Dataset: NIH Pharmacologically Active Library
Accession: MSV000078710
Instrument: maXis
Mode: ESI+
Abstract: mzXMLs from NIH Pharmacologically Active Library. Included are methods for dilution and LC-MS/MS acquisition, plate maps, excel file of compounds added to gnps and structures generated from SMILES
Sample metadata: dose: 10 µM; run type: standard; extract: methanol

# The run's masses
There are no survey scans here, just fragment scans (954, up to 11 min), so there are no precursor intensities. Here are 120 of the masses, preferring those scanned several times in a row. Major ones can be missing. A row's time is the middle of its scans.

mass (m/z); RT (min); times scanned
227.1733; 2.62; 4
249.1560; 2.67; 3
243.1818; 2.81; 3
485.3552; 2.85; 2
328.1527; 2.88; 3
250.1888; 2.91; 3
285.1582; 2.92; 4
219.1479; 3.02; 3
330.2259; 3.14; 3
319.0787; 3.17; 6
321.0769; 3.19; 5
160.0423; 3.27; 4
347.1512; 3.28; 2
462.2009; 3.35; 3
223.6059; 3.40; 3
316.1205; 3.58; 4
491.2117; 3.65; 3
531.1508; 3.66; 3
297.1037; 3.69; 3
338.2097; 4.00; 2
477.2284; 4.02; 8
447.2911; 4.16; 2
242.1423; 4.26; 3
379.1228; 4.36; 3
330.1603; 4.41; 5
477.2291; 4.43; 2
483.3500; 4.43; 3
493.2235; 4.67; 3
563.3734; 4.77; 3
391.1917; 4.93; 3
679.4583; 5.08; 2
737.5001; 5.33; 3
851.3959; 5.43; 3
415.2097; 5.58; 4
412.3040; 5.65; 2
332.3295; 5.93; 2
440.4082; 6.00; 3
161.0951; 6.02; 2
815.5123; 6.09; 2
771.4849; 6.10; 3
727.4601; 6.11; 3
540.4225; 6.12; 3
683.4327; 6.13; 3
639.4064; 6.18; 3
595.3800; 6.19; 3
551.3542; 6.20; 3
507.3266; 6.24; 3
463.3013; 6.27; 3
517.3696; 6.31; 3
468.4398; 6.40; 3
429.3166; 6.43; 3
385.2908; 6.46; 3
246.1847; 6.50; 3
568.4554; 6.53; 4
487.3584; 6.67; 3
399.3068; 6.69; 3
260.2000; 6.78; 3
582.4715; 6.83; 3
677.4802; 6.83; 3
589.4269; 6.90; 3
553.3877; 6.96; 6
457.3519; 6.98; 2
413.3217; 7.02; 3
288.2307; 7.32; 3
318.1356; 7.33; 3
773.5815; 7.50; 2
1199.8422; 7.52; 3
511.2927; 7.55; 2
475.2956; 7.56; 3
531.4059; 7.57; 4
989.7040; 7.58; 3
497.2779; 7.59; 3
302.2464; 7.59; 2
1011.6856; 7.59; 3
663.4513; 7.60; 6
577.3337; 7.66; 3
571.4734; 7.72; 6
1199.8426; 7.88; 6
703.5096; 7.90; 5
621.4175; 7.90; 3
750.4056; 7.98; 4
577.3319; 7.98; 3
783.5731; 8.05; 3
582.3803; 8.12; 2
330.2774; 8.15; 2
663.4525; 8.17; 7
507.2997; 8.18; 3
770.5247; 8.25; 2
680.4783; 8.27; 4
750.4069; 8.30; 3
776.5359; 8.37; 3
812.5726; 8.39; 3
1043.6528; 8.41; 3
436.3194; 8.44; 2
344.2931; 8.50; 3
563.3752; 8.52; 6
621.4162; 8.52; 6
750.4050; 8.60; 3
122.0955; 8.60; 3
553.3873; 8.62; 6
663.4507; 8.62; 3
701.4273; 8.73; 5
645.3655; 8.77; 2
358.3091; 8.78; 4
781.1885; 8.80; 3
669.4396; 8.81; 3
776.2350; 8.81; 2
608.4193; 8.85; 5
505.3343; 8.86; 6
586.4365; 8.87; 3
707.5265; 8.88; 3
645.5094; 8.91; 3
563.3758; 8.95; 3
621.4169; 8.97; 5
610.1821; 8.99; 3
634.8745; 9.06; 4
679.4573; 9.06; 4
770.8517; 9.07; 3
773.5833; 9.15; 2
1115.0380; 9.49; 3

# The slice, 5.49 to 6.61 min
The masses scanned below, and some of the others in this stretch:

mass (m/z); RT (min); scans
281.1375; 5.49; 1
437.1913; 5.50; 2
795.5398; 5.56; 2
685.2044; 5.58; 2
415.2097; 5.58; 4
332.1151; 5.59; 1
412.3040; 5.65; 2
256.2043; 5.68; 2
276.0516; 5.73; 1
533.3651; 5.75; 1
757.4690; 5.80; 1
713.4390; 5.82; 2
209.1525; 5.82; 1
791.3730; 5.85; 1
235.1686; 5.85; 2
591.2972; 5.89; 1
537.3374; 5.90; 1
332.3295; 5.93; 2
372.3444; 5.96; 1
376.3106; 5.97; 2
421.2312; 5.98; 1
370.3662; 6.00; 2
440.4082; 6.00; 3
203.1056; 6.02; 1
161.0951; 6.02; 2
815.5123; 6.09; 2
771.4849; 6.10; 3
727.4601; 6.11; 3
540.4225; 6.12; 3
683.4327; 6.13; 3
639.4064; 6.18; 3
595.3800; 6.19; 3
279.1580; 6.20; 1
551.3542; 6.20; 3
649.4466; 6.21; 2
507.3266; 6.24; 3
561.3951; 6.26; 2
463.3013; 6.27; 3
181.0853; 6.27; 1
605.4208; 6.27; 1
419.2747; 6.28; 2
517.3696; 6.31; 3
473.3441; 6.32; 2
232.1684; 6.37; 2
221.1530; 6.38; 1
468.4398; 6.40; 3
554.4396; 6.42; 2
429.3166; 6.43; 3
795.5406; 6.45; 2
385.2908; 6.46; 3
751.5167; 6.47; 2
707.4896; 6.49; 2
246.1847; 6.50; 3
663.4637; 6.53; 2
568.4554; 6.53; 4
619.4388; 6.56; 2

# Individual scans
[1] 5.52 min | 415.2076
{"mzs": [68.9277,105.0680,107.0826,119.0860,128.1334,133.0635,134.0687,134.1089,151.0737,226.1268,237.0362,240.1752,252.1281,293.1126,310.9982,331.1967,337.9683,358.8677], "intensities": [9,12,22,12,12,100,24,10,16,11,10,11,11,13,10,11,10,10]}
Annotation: C22H32NaO6+; most likely C22H32O6 as [M+Na]+. No structure assigned. This scan alone may not settle the call.
Assigned peaks: 119.0860: C9H11+
Chance of each structure for C22H32O6 [M+Na]+: CC(=O)OCC(=CC(=O)O)CCC1C(C=O)=CC(O)C2C(C)(C)CCCC12C (0.24) | not listed (0.76)

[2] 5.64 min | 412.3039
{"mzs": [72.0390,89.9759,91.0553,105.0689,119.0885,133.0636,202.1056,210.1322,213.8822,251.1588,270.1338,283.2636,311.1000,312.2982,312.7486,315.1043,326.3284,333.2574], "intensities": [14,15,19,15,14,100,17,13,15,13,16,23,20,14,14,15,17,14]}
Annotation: Best ion formula, uncertain: C23H42NO5+. Much of the strong signal is not assigned to this ion.

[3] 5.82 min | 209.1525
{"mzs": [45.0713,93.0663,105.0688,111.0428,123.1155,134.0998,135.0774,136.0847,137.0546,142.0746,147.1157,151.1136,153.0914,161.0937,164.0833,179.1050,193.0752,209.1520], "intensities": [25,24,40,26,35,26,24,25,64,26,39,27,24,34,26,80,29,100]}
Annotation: Best ion formula, uncertain: C13H21O2+. Much of the strong signal is not assigned to this ion.

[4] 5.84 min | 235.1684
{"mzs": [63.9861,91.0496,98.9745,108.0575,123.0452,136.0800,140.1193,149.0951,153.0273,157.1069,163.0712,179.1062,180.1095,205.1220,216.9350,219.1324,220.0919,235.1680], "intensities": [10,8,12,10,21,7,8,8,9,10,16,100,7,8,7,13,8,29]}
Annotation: Best ion formula, uncertain: C15H23O2+.
Assigned peaks: 123.0452: C7H7O2+ loss of C8H16 | 149.0951: C10H13O+ loss of C5H10O | 179.1062: C11H15O2+ loss of C4H8 | 205.1220: C13H17O2+ loss of C2H6 | 235.1680: C15H23O2+ (precursor)

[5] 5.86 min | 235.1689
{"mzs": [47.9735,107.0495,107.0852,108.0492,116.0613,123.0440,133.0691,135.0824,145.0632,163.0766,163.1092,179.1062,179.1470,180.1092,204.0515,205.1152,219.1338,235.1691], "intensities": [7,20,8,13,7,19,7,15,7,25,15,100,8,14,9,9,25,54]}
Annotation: Ion formula C15H23O2+; adduct and structure open.
Assigned peaks: 107.0495: C7H7O+ loss of C8H16O | 107.0852: C8H11+ loss of C7H12O2 | 123.0440: C7H7O2+ loss of C8H16 | 163.0766: C10H11O2+ loss of C5H12 | 179.1062: C11H15O2+ loss of C4H8 | 235.1691: C15H23O2+ (precursor)

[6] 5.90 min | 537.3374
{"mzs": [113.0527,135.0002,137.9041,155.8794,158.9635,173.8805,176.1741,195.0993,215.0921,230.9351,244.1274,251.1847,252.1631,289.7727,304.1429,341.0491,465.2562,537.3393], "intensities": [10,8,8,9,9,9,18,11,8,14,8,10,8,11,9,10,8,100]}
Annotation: Best ion formula, uncertain: C28H50NaO8+. This scan alone may not settle the call.

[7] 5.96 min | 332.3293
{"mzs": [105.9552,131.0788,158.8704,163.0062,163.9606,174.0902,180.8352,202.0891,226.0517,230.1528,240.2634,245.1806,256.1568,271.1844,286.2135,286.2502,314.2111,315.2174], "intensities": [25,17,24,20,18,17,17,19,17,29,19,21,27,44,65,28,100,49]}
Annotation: Best ion formula, uncertain: C23H42N+. This scan alone may not settle the call. Much of the strong signal is not assigned to this ion.

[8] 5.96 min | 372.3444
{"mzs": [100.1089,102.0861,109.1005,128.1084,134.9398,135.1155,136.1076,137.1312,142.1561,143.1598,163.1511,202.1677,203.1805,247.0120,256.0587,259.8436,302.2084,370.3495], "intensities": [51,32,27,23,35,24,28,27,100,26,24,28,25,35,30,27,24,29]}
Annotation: Best ion formula, uncertain: C22H46NO3+. This scan alone may not settle the call. Much of the strong signal is not assigned to this ion.

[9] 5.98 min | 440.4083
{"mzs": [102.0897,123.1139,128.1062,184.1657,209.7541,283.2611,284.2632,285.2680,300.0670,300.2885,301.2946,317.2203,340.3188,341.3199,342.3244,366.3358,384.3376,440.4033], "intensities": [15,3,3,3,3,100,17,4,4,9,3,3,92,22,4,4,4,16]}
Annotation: C27H54NO3+; most likely C27H53NO3 as [M+H]+. No structure assigned. Class: Fatty Acyls.
Assigned peaks: 102.0897: C5H12NO+ | 283.2611: C18H35O2+ loss of C9H19NO | 300.2885: C18H38NO2+ loss of C9H16O | 340.3188: C21H42NO2+ loss of C6H12O | 366.3358: C23H44NO2+ loss of C4H10O | 440.4033: C27H54NO3+ (precursor)
Chance of each structure for C27H53NO3 [M+H]+: CCCCCCCCCCCCCCCC(=O)OCCN1C(C)(C)CC(O)CC1(C)C (in silico) (0.21) | not listed (0.79)

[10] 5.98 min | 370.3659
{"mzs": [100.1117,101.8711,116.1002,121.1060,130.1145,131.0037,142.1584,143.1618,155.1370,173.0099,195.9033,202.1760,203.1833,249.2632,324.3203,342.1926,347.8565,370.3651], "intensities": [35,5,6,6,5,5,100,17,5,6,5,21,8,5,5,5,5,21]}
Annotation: Best ion formula, uncertain: C23H48NO2+. This scan alone may not settle the call.
Assigned peaks: 100.1117: C6H14N+ | 142.1584: C9H20N+ | 370.3651: C23H48NO2+ (precursor)

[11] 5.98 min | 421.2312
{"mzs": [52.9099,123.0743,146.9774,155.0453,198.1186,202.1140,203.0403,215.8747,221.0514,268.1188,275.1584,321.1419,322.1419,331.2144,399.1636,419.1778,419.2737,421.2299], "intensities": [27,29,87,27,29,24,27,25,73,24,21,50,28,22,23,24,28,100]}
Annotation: Best ion formula, uncertain: C18H39NaO7P+. Much of the strong signal is not assigned to this ion.

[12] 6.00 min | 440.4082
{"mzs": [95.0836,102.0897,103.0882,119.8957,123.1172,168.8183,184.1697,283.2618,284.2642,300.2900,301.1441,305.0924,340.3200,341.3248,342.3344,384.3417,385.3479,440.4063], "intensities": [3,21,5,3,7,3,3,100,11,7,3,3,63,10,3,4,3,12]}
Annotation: C27H54NO3+; most likely C27H53NO3 as [M+H]+. No structure assigned. Class: Fatty Acyls.
Assigned peaks: 102.0897: C5H12NO+ | 123.1172: C9H15+ | 283.2618: C18H35O2+ loss of C9H19NO | 300.2900: C18H38NO2+ loss of C9H16O | 340.3200: C21H42NO2+ loss of C6H12O | 384.3417: C23H46NO3+ loss of C4H8 | 440.4063: C27H54NO3+ (precursor)
Chance of each structure for C27H53NO3 [M+H]+: CCCCCCCCCCCCCCCC(=O)OCCN1C(C)(C)CC(O)CC1(C)C (in silico) (0.21) | not listed (0.79)

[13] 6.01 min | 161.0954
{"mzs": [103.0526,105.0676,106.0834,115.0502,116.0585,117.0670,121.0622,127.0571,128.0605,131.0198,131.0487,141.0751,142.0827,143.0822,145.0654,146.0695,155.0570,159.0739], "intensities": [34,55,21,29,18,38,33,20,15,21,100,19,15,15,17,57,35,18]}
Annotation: Best ion formula, uncertain: C11H13O+. This scan alone may not settle the call. Much of the strong signal is not assigned to this ion.

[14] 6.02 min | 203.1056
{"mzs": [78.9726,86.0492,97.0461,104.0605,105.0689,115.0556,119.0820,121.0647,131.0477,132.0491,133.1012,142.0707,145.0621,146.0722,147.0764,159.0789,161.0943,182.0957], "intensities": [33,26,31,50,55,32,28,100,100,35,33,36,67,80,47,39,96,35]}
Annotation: Best ion formula, uncertain: C13H15O2+. Much of the strong signal is not assigned to this ion.

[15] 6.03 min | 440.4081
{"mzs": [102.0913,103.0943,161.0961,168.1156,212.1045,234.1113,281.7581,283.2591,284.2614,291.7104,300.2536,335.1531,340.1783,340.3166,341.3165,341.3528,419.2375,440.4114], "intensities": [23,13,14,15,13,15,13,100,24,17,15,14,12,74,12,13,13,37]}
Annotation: C27H54NO3+; most likely C27H53NO3 as [M+H]+. No structure assigned. Class: Fatty Acyls. This scan alone may not settle the call.
Assigned peaks: 102.0913: C5H12NO+ | 161.0961: C11H13O+ | 283.2591: C18H35O2+ loss of C9H19NO | 300.2536: C17H34NO3+ loss of C10H20 | 340.3166: C21H42NO2+ loss of C6H12O | 341.3165: C25H41+ | 440.4114: C27H54NO3+ (precursor)
Chance of each structure for C27H53NO3 [M+H]+: CCCCCCCCCCCCCCCC(=O)OCCN1C(C)(C)CC(O)CC1(C)C (in silico) (0.19) | not listed (0.81)

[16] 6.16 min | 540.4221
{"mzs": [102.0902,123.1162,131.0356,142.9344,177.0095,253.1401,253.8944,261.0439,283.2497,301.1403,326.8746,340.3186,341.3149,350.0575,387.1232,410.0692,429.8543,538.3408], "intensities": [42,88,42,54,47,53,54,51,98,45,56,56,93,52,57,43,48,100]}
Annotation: Best ion formula, uncertain: C31H58NO6+. This scan alone may not settle the call. Much of the strong signal is not assigned to this ion.

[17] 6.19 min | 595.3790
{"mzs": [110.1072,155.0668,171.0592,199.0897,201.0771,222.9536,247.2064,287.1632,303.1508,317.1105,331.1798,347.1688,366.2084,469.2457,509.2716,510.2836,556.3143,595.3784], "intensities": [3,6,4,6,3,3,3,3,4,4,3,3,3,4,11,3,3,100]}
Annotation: Best ion formula, uncertain: C33H55O9+. This scan alone may not settle the call.

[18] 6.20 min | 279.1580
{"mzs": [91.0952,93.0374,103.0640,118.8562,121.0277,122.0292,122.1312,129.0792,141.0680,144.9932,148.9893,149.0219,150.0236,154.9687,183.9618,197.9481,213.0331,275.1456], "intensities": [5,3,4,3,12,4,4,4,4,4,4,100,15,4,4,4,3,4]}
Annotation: Tentatively Dibutyl phthalate, CCCCOC(=O)c1ccccc1C(=O)OCCCC or a related isomer (C16H22O4, [M+H]+). Class: Benzene and substituted derivatives.
Assigned peaks: 121.0277: C7H5O2+ loss of C9H18O2 | 149.0219: C8H5O3+ loss of C8H18O

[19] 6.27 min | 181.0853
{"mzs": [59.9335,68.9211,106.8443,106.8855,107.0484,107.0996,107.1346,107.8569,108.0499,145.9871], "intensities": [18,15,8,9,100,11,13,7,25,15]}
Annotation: Best ion formula, uncertain: C10H13O3+.
Assigned peaks: 107.0484: C7H7O+ loss of C3H6O2

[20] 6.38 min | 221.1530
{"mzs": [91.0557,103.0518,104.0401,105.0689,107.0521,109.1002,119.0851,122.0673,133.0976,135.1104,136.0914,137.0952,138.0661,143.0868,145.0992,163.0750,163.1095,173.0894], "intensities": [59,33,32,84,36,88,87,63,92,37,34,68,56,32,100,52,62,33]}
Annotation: Best ion formula, uncertain: C14H21O2+.
Assigned peaks: 91.0557: C7H7+ loss of C7H14O2 | 105.0689: C8H9+ loss of C6H12O2 | 109.1002: C8H13+ loss of C6H8O2 | 119.0851: C9H11+ loss of C5H10O2 | 137.0952: C9H13O+ loss of C5H8O | 143.0868: C11H11+ | 145.0992: C11H13+ loss of C3H8O2 | 163.0750: C10H11O2+ loss of C4H10 | 163.1095: C11H15O+ loss of C3H6O

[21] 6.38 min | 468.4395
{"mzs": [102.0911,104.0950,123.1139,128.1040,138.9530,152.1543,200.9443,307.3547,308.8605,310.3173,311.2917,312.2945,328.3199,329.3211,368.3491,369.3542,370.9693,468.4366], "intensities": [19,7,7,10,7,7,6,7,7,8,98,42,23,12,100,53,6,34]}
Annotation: [M+H]+ of C29H57NO3; probably CCCCCCCCCCCCCCCCCC(=O)OCCN1C(C)(C)CC(O)CC1(C)C or a near isomer. Class: Fatty Acyls. This scan alone may not settle the call.
Assigned peaks: 102.0911: C5H12NO+ | 311.2917: C20H39O2+ loss of C9H19NO | 328.3199: C20H42NO2+ loss of C9H16O | 368.3491: C23H46NO2+ loss of C6H12O | 369.3542: C27H45+ | 468.4366: C29H58NO3+ (precursor)

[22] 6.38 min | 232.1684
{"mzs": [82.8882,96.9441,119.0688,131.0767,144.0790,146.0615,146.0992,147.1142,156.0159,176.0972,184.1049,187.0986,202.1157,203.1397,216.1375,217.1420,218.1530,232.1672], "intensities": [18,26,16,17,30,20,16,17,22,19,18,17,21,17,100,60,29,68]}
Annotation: Best ion formula, uncertain: C15H22NO+. This scan alone may not settle the call. Much of the strong signal is not assigned to this ion.

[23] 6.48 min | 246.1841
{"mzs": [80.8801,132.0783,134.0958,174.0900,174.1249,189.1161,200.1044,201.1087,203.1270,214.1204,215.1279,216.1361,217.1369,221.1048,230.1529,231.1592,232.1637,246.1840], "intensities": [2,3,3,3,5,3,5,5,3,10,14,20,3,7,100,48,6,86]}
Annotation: C16H24NO+; most likely C16H23NO as [M+H]+. No structure assigned.
Assigned peaks: 216.1361: C14H18NO+ loss of C2H6 | 230.1529: C15H20NO+ loss of CH4 | 246.1840: C16H24NO+ (precursor)
Chance of each structure for C16H23NO [M+H]+: 5,7-ditert-butyl-2-methyl-1,3-benzoxazole, Cc1nc2cc(C(C)(C)C)cc(C(C)(C)C)c2o1 (0.33) | 6,8-ditert-butyl-2H-pyrano[2,3-c]pyridine, CC(C)(C)c1cc2c(c(C(C)(C)C)n1)OCC=C2 (0.04) | not listed (0.63)

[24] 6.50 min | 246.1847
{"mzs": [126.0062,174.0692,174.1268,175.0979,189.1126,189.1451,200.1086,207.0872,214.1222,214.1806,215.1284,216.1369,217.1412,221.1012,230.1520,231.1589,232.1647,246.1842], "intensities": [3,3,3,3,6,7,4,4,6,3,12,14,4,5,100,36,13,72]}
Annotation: C16H24NO+; most likely C16H23NO as [M+H]+. No structure assigned.
Assigned peaks: 216.1369: C14H18NO+ loss of C2H6 | 230.1520: C15H20NO+ loss of CH4 | 246.1842: C16H24NO+ (precursor)
Chance of each structure for C16H23NO [M+H]+: 5,7-ditert-butyl-2-methyl-1,3-benzoxazole, Cc1nc2cc(C(C)(C)C)cc(C(C)(C)C)c2o1 (0.33) | 6,8-ditert-butyl-2H-pyrano[2,3-c]pyridine, CC(C)(C)c1cc2c(c(C(C)(C)C)n1)OCC=C2 (0.04) | not listed (0.63)

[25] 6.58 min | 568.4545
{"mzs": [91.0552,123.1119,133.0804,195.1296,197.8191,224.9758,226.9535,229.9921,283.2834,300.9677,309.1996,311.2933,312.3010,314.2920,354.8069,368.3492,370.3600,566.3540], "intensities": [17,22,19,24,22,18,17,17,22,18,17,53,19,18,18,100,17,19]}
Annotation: Best ion formula, uncertain: C33H62NO6+. This scan alone may not settle the call.

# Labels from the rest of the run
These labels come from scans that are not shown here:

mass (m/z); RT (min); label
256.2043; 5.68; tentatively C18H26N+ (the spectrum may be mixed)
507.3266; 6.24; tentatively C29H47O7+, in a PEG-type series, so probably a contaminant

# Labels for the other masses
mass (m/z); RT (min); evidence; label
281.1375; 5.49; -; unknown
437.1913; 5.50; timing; probably [M+2Na-H]+ of the molecule that gives 415.2097 (C22H32O6)
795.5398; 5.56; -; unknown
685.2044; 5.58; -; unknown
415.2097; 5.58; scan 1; probably C22H32O6 [M+Na]+
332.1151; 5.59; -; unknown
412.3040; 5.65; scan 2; tentatively C23H42NO5+ (the spectrum may be mixed)
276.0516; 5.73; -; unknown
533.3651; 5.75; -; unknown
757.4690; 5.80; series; probably a PEG-type polymer or detergent, one of a series with steps of C2H4O
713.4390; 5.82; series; probably a PEG-type polymer or detergent, one of a series with steps of C2H4O
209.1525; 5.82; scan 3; tentatively C13H21O2+ (the spectrum may be mixed)
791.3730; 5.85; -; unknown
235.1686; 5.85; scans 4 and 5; tentatively C15H23O2+
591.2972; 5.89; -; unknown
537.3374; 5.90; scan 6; tentatively C28H50NaO8+, in a PEG-type series, so probably a contaminant
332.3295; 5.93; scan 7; tentatively C23H42N+ (the spectrum may be mixed)
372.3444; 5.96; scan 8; tentatively C22H46NO3+ (the spectrum may be mixed)
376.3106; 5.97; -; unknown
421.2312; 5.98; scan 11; tentatively C18H39NaO7P+ (the spectrum may be mixed)
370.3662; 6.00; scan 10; tentatively C23H48NO2+
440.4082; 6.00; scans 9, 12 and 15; probably C27H53NO3 [M+H]+
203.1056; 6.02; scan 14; tentatively C13H15O2+ (the spectrum may be mixed)
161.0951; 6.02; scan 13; tentatively C11H13O+ (the spectrum may be mixed)
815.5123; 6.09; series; probably a PEG-type polymer or detergent, one of a series with steps of C2H4O
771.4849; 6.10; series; probably a PEG-type polymer or detergent, one of a series with steps of C2H4O
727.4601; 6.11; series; probably a PEG-type polymer or detergent, one of a series with steps of C2H4O
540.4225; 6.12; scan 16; tentatively C31H58NO6+ (the spectrum may be mixed)
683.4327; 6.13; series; probably a PEG-type polymer or detergent, one of a series with steps of C2H4O
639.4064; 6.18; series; probably a PEG-type polymer or detergent, one of a series with steps of C2H4O
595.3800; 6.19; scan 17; tentatively C33H55O9+, in a PEG-type series, so probably a contaminant
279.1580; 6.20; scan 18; tentatively Dibutyl phthalate or an isomer, C16H22O4 [M+H]+, usually a lab contaminant
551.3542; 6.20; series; probably a PEG-type polymer or detergent, one of a series with steps of C2H4O
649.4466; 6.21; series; probably a PEG-type polymer or detergent, one of a series with steps of C2H4O
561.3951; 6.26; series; probably a PEG-type polymer or detergent, one of a series with steps of C2H4O
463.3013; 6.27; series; probably a PEG-type polymer or detergent, one of a series with steps of C2H4O
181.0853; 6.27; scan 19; tentatively C10H13O3+
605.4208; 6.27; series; probably a PEG-type polymer or detergent, one of a series with steps of C2H4O
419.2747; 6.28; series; probably a PEG-type polymer or detergent, one of a series with steps of C2H4O
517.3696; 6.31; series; probably a PEG-type polymer or detergent, one of a series with steps of C2H4O
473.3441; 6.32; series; probably a PEG-type polymer or detergent, one of a series with steps of C2H4O
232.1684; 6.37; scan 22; tentatively C15H22NO+ (the spectrum may be mixed)
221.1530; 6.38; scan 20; tentatively C14H21O2+
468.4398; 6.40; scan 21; likely CCCCCCCCCCCCCCCCCC(=O)OCCN1C(C)(C)CC(O)CC1(C)C or an isomer, C29H57NO3 [M+H]+, usually a lab contaminant
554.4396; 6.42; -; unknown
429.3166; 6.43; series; probably a PEG-type polymer or detergent, one of a series with steps of C2H4O
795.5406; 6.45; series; probably a PEG-type polymer or detergent, one of a series with steps of C2H4O
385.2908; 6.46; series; probably a PEG-type polymer or detergent, one of a series with steps of C2H4O
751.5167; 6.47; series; probably a PEG-type polymer or detergent, one of a series with steps of C2H4O
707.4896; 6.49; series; probably a PEG-type polymer or detergent, one of a series with steps of C2H4O
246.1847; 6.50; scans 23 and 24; probably C16H23NO [M+H]+
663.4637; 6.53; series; probably a PEG-type polymer or detergent, one of a series with steps of C2H4O
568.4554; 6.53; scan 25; tentatively C33H62NO6+
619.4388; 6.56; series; probably a PEG-type polymer or detergent, one of a series with steps of C2H4O

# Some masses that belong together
- At 5.58 min, 2 masses probably come from one molecule, C22H32O6: 415.2097 [M+Na]+ and 437.1913 [M+2Na-H]+.